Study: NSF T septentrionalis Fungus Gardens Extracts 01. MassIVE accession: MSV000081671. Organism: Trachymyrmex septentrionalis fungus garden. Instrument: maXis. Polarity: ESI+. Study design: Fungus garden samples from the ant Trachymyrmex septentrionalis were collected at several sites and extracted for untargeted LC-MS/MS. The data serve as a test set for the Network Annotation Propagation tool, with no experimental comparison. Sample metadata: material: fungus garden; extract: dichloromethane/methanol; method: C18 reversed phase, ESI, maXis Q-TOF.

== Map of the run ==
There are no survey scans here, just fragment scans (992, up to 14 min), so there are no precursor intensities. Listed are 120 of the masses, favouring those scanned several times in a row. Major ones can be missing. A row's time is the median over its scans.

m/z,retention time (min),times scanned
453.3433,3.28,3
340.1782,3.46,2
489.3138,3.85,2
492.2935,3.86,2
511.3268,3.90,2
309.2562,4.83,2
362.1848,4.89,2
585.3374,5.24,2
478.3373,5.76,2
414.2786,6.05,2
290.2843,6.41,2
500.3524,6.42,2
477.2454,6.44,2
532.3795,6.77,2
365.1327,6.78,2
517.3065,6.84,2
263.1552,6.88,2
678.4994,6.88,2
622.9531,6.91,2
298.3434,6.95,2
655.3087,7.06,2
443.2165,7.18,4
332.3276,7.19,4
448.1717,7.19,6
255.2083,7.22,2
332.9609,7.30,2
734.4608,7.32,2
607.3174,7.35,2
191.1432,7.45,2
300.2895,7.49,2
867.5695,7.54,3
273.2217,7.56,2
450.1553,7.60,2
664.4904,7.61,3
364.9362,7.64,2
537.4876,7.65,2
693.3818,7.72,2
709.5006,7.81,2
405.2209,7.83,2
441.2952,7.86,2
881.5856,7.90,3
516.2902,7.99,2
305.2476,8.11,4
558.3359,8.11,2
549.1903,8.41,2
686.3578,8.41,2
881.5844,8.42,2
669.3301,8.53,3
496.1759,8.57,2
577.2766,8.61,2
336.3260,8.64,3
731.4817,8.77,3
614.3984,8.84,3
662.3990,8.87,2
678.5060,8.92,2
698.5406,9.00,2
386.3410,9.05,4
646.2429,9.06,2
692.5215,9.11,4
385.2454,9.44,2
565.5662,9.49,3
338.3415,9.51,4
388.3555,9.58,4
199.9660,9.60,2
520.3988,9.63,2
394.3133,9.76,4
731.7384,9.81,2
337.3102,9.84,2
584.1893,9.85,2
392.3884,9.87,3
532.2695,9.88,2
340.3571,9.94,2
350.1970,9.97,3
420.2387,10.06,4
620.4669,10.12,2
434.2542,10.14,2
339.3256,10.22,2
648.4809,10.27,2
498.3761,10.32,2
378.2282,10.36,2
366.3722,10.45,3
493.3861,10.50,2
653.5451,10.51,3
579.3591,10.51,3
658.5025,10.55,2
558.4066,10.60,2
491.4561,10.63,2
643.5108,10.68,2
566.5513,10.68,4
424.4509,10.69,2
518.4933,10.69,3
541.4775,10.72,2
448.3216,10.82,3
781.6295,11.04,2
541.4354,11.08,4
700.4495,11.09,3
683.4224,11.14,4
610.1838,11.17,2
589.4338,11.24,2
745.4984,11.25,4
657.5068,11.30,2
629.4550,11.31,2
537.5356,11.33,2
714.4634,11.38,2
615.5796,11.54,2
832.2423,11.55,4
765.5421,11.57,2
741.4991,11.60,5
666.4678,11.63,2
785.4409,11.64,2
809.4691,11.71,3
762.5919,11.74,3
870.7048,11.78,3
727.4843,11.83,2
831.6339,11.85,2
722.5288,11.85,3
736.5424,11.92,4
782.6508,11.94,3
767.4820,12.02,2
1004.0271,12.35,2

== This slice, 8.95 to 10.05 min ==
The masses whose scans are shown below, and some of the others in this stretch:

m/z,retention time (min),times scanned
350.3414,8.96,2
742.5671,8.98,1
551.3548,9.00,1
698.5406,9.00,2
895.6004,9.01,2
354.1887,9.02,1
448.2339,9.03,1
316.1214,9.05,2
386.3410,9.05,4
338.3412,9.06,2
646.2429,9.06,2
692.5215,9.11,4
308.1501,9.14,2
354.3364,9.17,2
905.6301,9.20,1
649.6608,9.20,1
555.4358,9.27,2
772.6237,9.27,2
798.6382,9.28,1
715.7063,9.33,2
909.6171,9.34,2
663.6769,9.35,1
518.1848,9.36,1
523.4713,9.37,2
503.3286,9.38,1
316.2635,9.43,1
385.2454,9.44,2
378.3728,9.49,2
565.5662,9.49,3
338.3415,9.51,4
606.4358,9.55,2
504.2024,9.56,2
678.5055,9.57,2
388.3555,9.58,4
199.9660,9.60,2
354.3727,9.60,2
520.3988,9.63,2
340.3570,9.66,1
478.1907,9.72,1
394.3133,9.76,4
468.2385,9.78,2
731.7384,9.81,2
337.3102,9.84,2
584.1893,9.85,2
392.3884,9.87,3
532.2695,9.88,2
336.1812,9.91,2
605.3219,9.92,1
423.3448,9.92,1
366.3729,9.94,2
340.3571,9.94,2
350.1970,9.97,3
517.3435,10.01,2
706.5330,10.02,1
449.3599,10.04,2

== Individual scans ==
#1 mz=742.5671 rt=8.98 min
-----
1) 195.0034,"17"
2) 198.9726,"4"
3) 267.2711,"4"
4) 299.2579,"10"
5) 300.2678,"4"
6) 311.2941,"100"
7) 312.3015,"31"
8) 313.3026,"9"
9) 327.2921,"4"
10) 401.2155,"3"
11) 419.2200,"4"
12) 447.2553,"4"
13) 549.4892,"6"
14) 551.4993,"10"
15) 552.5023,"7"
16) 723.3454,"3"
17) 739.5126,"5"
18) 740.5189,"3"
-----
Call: Best ion formula, uncertain: C38H80NO12+. (p = 0.57).
Annotated peaks: m/z 299.2579 C18H35O3+ | m/z 311.2941 C20H39O2+ | m/z 549.4892 C35H65O4+

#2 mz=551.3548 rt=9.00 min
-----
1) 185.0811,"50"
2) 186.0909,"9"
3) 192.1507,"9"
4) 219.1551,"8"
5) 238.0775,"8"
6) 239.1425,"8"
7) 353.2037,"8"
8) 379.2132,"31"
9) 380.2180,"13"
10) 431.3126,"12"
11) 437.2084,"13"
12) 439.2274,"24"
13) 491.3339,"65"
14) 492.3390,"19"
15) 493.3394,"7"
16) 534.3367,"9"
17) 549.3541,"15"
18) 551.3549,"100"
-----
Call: Best ion formula, uncertain: C29H52NaO8+. A better scan would help confirm this.

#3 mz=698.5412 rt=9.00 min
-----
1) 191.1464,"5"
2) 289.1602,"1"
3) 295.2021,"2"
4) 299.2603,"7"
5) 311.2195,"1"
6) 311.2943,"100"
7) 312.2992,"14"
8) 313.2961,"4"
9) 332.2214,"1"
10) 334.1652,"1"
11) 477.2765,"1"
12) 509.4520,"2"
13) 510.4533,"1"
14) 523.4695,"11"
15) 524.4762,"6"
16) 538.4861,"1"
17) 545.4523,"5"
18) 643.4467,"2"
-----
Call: [M+NH4]+ of C36H72O11; a weak lead is CCCCCCCCCCCCCCCCCC(=O)OCCOCCOCCOCCOCCOCCOCCOCCOCCO or something close to it. (p = 0.53).
Annotated peaks: m/z 311.2943 C20H39O2+ | m/z 523.4695 C33H63O4+

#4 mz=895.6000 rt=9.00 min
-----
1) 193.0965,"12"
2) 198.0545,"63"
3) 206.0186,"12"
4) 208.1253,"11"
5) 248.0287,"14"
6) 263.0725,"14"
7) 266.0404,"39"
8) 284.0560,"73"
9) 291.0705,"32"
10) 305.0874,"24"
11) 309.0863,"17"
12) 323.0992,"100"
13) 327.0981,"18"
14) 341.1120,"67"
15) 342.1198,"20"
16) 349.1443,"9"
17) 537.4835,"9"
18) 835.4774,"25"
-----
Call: Best ion formula, uncertain: C45H88N2O13P+. This ion alone may not settle the call. (p = 0.61).
Annotated peaks: m/z 193.0965 C10H13N2O2+ | m/z 198.0545 C12H8NO2+ | m/z 284.0560 C15H10NO5+ | m/z 291.0705 C11H15O9+ | m/z 305.0874 C12H17O9+ | m/z 309.0863 C17H13N2O4+

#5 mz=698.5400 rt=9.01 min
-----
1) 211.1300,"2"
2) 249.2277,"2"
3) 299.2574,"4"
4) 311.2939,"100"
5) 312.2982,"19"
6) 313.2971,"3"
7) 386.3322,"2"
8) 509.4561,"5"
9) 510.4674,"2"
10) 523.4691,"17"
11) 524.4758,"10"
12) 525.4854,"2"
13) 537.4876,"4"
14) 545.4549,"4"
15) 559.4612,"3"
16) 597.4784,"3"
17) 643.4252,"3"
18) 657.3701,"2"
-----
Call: [M+NH4]+ of C36H72O11; a weak lead is CCCCCCCCCCCCCCCCCC(=O)OCCOCCOCCOCCOCCOCCOCCOCCOCCO or something close to it. (p = 0.53).
Annotated peaks: m/z 299.2574 C18H35O3+ | m/z 311.2939 C20H39O2+ | m/z 523.4691 C33H63O4+ | m/z 537.4876 C34H65O4+

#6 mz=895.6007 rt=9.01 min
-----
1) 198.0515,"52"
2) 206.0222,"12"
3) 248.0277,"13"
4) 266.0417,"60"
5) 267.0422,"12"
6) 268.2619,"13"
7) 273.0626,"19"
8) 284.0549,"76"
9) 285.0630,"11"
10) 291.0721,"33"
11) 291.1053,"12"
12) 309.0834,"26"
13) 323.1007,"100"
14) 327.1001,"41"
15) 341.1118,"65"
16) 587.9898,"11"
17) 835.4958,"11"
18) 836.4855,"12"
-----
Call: Best ion formula, uncertain: C45H88N2O13P+. This ion alone may not settle the call. (p = 0.60).
Annotated peaks: m/z 198.0515 C5H13NO5P+ | m/z 248.0277 C7H8N2O8+• | m/z 266.0417 C8H13NO7P+ | m/z 273.0626 C10H14N2O5P+ | m/z 284.0549 C15H10NO5+ | m/z 285.0630 C11H14N2O5P+ | m/z 291.0721 C11H15O9+ | m/z 323.1007 C11H20N2O7P+

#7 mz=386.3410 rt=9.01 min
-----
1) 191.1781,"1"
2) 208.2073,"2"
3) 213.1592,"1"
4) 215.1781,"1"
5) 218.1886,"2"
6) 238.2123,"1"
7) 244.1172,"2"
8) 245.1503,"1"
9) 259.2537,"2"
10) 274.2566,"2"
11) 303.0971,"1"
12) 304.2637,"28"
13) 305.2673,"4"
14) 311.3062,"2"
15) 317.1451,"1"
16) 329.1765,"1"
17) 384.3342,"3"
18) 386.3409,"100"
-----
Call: Best ion formula, uncertain: C26H44NO+. (p = 0.78).
Annotated peaks: m/z 304.2637 C20H34NO+ (C6H10 lost) | m/z 386.3409 C26H44NO+ (precursor)

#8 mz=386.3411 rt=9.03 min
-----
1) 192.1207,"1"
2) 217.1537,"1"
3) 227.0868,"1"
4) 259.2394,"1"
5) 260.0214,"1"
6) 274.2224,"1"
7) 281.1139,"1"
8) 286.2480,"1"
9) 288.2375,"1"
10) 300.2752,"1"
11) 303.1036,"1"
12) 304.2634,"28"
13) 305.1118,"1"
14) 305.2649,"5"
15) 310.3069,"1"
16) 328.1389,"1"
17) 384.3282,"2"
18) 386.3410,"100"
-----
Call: Best ion formula, uncertain: C26H44NO+. A better scan would help confirm this. (p = 0.77).
Annotated peaks: m/z 304.2634 C20H34NO+ (C6H10 lost) | m/z 386.3410 C26H44NO+ (precursor)

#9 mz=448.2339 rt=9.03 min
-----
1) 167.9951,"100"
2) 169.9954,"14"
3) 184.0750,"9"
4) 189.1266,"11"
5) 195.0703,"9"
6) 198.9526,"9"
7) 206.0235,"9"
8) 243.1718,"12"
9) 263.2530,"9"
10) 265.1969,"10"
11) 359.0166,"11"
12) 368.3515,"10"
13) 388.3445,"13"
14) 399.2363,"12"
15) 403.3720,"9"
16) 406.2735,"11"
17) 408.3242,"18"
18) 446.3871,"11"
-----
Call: Best ion formula, uncertain: C25H38NO2S2+. A better scan would help confirm this.

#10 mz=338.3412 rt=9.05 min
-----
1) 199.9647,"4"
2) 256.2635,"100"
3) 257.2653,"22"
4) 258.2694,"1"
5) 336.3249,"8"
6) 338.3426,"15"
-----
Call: Likely N-cyclohexylhexadecanamide, CCCCCCCCCCCCCCCC(=O)NC1CCCCC1 or a close isomer (C22H43NO, [M+H]+). (p = 0.74). Class: Fatty Acyls.
Annotated peaks: m/z 256.2635 C16H34NO+ (C6H10 lost) | m/z 338.3426 C22H44NO+ (precursor)

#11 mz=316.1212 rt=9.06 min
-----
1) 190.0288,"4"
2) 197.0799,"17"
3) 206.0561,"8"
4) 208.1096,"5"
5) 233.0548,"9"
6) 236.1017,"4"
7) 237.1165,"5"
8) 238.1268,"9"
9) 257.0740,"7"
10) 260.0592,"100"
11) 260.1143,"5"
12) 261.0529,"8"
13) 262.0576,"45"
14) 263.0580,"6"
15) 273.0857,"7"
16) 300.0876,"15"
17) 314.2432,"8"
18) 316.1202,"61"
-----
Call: Likely Bumetrizole, Cc1cc(-n2nc3ccc(Cl)cc3n2)c(O)c(C(C)(C)C)c1 (C17H18ClN3O, [M+H]+). (p = 0.81). Class: Azoles. A better scan would help confirm this.
Possible structures for C17H18ClN3O [M+H]+ (probability): Bumetrizole, Cc1cc(-n2nc3ccc(Cl)cc3n2)c(O)c(C(C)(C)C)c1, p=0.81 | not listed, p=0.19
Annotated peaks: m/z 260.0592 C13H11ClN3O+ (piece *c1cc(C)cc(-n2nc3ccc(Cl)cc3n2)c1O) | m/z 316.1202 C17H19ClN3O+ (precursor)

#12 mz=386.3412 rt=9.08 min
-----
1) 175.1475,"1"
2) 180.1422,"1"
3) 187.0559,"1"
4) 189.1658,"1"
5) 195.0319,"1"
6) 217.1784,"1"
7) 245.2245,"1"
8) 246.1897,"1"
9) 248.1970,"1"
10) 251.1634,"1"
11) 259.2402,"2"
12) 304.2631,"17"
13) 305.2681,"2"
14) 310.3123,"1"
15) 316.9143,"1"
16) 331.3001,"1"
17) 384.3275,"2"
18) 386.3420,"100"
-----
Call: Best ion formula, uncertain: C26H44NO+. A better scan would help confirm this. (p = 0.79).
Annotated peaks: m/z 175.1475 C13H19+ | m/z 304.2631 C20H34NO+ (C6H10 lost) | m/z 331.3001 C23H39O+ (C3H5N lost) | m/z 386.3420 C26H44NO+ (precursor)

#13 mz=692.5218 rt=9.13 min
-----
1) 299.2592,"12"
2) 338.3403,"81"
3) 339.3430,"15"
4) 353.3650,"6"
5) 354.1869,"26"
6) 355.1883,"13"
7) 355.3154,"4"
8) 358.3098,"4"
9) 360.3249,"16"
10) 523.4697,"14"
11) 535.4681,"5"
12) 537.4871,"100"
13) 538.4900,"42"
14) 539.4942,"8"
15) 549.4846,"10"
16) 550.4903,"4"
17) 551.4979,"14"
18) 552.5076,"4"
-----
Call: C37H75NO8P+; most likely C37H74NO8P as [M+H]+. No structure assigned. (p = 0.80). Class: Glycerophospholipids.
Possible structures for C37H74NO8P [M+H]+ (probability): CCCCCCCCCCCCCCCC(=O)OCC(COP(=O)(O)OCCNC)OC(=O)CCCCCCCCCCCCCC, p=0.14 | CCCCCCCCCCCCCCCC(=O)OC(COC(=O)CCCCCCCCCCCCCC)COP(=O)(O)OCCNC, p=0.09 | not listed, p=0.77
Annotated peaks: m/z 299.2592 C18H35O3+ | m/z 338.3403 C22H44NO+ | m/z 355.1883 C15H32O7P+ | m/z 358.3098 C24H40NO+ | m/z 360.3249 C24H42NO+ | m/z 523.4697 C33H63O4+ | m/z 537.4871 C34H65O4+ | m/z 549.4846 C35H65O4+

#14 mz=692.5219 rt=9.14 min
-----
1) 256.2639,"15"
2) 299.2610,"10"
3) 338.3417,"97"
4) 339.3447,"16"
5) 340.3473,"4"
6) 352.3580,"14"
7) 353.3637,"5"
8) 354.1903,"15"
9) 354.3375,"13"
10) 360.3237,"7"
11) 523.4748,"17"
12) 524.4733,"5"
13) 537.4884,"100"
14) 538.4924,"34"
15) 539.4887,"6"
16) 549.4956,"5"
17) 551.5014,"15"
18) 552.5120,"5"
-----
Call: C37H75NO8P+; most likely C37H74NO8P as [M+H]+. No structure assigned. (p = 0.80). Class: Glycerophospholipids.
Possible structures for C37H74NO8P [M+H]+ (probability): CCCCCCCCCCCCCCCC(=O)OCC(COP(=O)(O)OCCNC)OC(=O)CCCCCCCCCCCCCC, p=0.14 | CCCCCCCCCCCCCCCC(=O)OC(COC(=O)CCCCCCCCCCCCCC)COP(=O)(O)OCCNC, p=0.09 | not listed, p=0.77
Annotated peaks: m/z 256.2639 C16H34NO+ | m/z 299.2610 C21H33N+• | m/z 338.3417 C22H44NO+ | m/z 352.3580 C23H46NO+ | m/z 354.3375 C22H44NO2+ | m/z 523.4748 C36H61NO+• | m/z 537.4884 C34H65O4+ | m/z 551.5014 C35H67O4+

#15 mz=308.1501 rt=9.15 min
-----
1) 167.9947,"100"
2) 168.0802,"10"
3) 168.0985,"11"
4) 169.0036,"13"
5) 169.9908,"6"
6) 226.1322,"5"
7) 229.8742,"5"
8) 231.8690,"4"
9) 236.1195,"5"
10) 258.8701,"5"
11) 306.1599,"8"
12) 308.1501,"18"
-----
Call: Best ion formula, uncertain: C17H26NS2+. A better scan would help confirm this.

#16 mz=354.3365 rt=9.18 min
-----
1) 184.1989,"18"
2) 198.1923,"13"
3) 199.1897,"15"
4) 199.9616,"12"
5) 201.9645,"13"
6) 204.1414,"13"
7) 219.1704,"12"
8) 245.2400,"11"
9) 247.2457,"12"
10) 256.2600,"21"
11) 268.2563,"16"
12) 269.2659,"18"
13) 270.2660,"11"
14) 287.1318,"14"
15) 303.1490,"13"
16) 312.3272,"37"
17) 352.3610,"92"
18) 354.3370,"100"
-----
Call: Best ion formula, uncertain: C22H44NO2+. Some main peaks are unassigned, so the spectrum may be mixed.

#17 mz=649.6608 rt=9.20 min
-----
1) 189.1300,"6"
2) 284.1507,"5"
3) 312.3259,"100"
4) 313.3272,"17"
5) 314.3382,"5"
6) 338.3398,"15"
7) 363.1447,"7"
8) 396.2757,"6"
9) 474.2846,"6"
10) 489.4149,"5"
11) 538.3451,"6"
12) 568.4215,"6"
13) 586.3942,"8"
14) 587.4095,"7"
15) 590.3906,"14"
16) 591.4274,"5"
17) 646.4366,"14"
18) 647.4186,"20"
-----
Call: Best ion formula, uncertain: C42H85N2O2+. (p = 0.67). Class: Fatty Acyls.
Annotated peaks: m/z 312.3259 C20H42NO+ | m/z 338.3398 C22H44NO+

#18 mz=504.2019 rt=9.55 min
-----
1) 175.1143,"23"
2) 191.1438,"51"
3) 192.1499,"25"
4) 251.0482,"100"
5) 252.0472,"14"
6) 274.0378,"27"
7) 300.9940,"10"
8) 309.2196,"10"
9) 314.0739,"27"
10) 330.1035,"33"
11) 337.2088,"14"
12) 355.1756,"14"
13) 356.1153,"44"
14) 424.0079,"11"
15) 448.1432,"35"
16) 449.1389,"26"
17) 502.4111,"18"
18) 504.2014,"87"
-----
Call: Best ion formula, uncertain: C29H30NO7+. Possibly formed in the source.

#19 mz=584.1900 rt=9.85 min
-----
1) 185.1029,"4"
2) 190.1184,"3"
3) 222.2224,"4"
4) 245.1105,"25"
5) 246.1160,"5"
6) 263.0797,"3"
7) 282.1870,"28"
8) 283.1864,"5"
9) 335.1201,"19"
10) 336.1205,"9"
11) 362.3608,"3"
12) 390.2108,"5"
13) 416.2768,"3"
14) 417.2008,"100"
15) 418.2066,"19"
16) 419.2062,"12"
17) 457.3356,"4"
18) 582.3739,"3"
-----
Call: Tentative formulas, best first: C25H34N3O11S+, score 0.21. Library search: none.

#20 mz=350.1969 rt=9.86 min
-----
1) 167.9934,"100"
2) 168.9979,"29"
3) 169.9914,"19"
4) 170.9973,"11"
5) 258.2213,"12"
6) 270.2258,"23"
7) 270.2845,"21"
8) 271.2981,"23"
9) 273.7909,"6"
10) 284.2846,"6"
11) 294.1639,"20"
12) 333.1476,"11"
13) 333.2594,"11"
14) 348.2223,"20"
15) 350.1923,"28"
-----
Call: Best ion formula, uncertain: C20H32NS2+. A better scan would help confirm this.

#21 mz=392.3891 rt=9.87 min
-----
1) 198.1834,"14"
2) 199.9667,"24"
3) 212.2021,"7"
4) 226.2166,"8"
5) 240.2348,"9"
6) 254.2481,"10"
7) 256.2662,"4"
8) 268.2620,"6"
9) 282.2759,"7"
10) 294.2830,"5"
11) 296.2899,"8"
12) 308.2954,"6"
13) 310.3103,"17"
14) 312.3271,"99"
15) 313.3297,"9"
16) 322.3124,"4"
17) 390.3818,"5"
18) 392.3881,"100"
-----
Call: Best ion formula, uncertain: C26H50NO+. A better scan would help confirm this. (p = 0.77).
Annotated peaks: m/z 226.2166 C14H28NO+ | m/z 254.2481 C16H32NO+ | m/z 268.2620 C17H34NO+ | m/z 308.2954 C20H38NO+ (C6H12 lost) | m/z 310.3103 C20H40NO+ (C6H10 lost) | m/z 312.3271 C20H42NO+ (C6H8 lost) | m/z 392.3881 C26H50NO+ (precursor)

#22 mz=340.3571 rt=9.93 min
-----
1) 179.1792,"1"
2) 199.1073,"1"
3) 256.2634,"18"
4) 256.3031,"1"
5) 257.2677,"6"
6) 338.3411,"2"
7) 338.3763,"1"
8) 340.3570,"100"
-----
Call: C22H46NO+; most likely C22H45NO as [M+H]+. No structure assigned. (p = 0.88).
Possible structures for C22H45NO [M+H]+ (probability): N-hexylhexadecanamide, CCCCCCCCCCCCCCCC(=O)NCCCCCC, p=0.13 | not listed, p=0.87
Annotated peaks: m/z 256.2634 C16H34NO+ (C6H12 lost) | m/z 340.3570 C22H46NO+ (precursor)

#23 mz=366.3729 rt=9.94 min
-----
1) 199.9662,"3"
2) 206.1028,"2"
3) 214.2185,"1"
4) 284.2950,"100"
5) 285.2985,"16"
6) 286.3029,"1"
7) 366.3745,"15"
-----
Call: [M+H]+ of C24H47NO; a weak lead is N-cyclohexyloctadecanamide, CCCCCCCCCCCCCCCCCC(=O)NC1CCCCC1 or something close to it. (p = 0.66).
Annotated peaks: m/z 284.2950 C18H38NO+ (C6H10 lost) | m/z 366.3745 C24H48NO+ (precursor)

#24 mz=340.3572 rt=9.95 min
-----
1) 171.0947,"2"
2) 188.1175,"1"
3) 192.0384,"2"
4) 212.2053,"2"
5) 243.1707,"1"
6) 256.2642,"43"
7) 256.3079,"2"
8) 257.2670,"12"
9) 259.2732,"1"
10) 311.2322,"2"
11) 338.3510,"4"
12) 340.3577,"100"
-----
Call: The ion is C22H46NO+. A better scan would help confirm this. (p = 0.92).
Annotated peaks: m/z 256.2642 C16H34NO+ (C6H12 lost)

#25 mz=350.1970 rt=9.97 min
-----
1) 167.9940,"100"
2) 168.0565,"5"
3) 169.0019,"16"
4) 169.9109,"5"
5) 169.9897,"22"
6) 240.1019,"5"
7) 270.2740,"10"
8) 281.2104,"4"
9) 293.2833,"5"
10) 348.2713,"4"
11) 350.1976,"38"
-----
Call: C20H32NS2+; most likely C20H31NS2 as [M+H]+. No structure assigned. (p = 0.82). Class: Benzothiazoles. A better scan would help confirm this.
Possible structures for C20H31NS2 [M+H]+ (probability): CCCCCCCCCCCCCSc1nc2ccccc2s1 (in silico), p=0.12 | not listed, p=0.88
Annotated peaks: m/z 167.9940 C7H6NS2+ | m/z 169.0019 C7H7NS2+• | m/z 350.1976 C20H32NS2+ (precursor)

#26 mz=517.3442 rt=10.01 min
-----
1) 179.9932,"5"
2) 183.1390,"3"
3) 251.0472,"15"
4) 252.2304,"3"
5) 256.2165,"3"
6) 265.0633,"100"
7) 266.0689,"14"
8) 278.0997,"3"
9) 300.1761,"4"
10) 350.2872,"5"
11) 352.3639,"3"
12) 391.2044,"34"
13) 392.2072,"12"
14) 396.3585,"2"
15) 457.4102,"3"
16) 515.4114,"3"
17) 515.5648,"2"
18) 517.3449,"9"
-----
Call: C31H50O4P+; most likely C31H49O4P as [M+H]+. No structure assigned. (p = 0.83). Class: Organic phosphoric acids and derivatives. A better scan would help confirm this.
Possible structures for C31H49O4P [M+H]+ (probability): CC(C)OP(=O)(Oc1ccc(C(C)(C)C)cc1C(C)(C)C)Oc1ccc(C(C)(C)C)cc1C(C)(C)C (in silico), p=0.11 | CCCOP(=O)(Oc1ccc(C(C)(C)C)cc1C(C)(C)C)Oc1ccc(C(C)(C)C)cc1C(C)(C)C (in silico), p=0.05 | not listed, p=0.84
Annotated peaks: m/z 251.0472 C12H12O4P+ | m/z 391.2044 C22H32O4P+ | m/z 517.3449 C31H50O4P+ (precursor)

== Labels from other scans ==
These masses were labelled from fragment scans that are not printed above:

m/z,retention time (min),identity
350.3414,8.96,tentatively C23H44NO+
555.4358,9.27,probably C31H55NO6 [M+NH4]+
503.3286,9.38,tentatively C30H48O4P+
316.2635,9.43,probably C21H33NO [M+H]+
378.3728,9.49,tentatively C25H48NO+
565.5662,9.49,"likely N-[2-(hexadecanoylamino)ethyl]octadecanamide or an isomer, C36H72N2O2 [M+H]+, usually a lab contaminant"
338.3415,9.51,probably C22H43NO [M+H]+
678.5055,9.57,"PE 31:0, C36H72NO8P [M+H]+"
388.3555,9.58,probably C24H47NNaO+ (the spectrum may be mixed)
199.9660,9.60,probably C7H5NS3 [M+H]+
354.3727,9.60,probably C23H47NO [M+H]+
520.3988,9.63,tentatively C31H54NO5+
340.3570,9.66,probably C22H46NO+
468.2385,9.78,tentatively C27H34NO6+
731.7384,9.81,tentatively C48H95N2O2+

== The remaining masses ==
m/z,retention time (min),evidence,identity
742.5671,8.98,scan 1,tentatively C38H80NO12+
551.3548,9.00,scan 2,tentatively C29H52NaO8+
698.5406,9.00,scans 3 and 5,"tentatively CCCCCCCCCCCCCCCCCC(=O)OCCOCCOCCOCCOCCOCCOCCOCCOCCO or an isomer, C36H72O11 [M+NH4]+, usually a lab contaminant"
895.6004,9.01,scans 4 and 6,tentatively C45H88N2O13P+
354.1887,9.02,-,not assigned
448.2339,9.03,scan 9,tentatively C25H38NO2S2+
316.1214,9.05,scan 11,"likely Bumetrizole, C17H18ClN3O [M+H]+, usually a lab contaminant"
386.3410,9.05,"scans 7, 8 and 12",tentatively C26H44NO+
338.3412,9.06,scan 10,"likely N-cyclohexylhexadecanamide or an isomer, C22H43NO [M+H]+, usually a lab contaminant"
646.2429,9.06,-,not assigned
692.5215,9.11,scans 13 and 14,probably C37H74NO8P [M+H]+
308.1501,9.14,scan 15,tentatively C17H26NS2+
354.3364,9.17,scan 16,tentatively C22H44NO2+ (the spectrum may be mixed)
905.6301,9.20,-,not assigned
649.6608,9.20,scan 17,tentatively C42H85N2O2+
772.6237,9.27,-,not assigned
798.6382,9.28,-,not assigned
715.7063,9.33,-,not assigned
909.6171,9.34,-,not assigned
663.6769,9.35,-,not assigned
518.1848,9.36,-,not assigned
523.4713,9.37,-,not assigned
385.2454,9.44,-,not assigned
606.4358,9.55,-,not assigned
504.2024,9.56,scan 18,tentatively C29H30NO7+
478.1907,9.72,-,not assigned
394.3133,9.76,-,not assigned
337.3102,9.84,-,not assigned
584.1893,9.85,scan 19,not assigned
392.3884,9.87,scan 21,tentatively C26H50NO+
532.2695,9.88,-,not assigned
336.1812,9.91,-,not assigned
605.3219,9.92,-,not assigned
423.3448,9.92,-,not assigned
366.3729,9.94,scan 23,"tentatively N-cyclohexyloctadecanamide or an isomer, C24H47NO [M+H]+, usually a lab contaminant"
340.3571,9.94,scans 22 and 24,probably C22H45NO [M+H]+
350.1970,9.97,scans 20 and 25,probably C20H31NS2 [M+H]+
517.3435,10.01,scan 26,probably C31H49O4P [M+H]+
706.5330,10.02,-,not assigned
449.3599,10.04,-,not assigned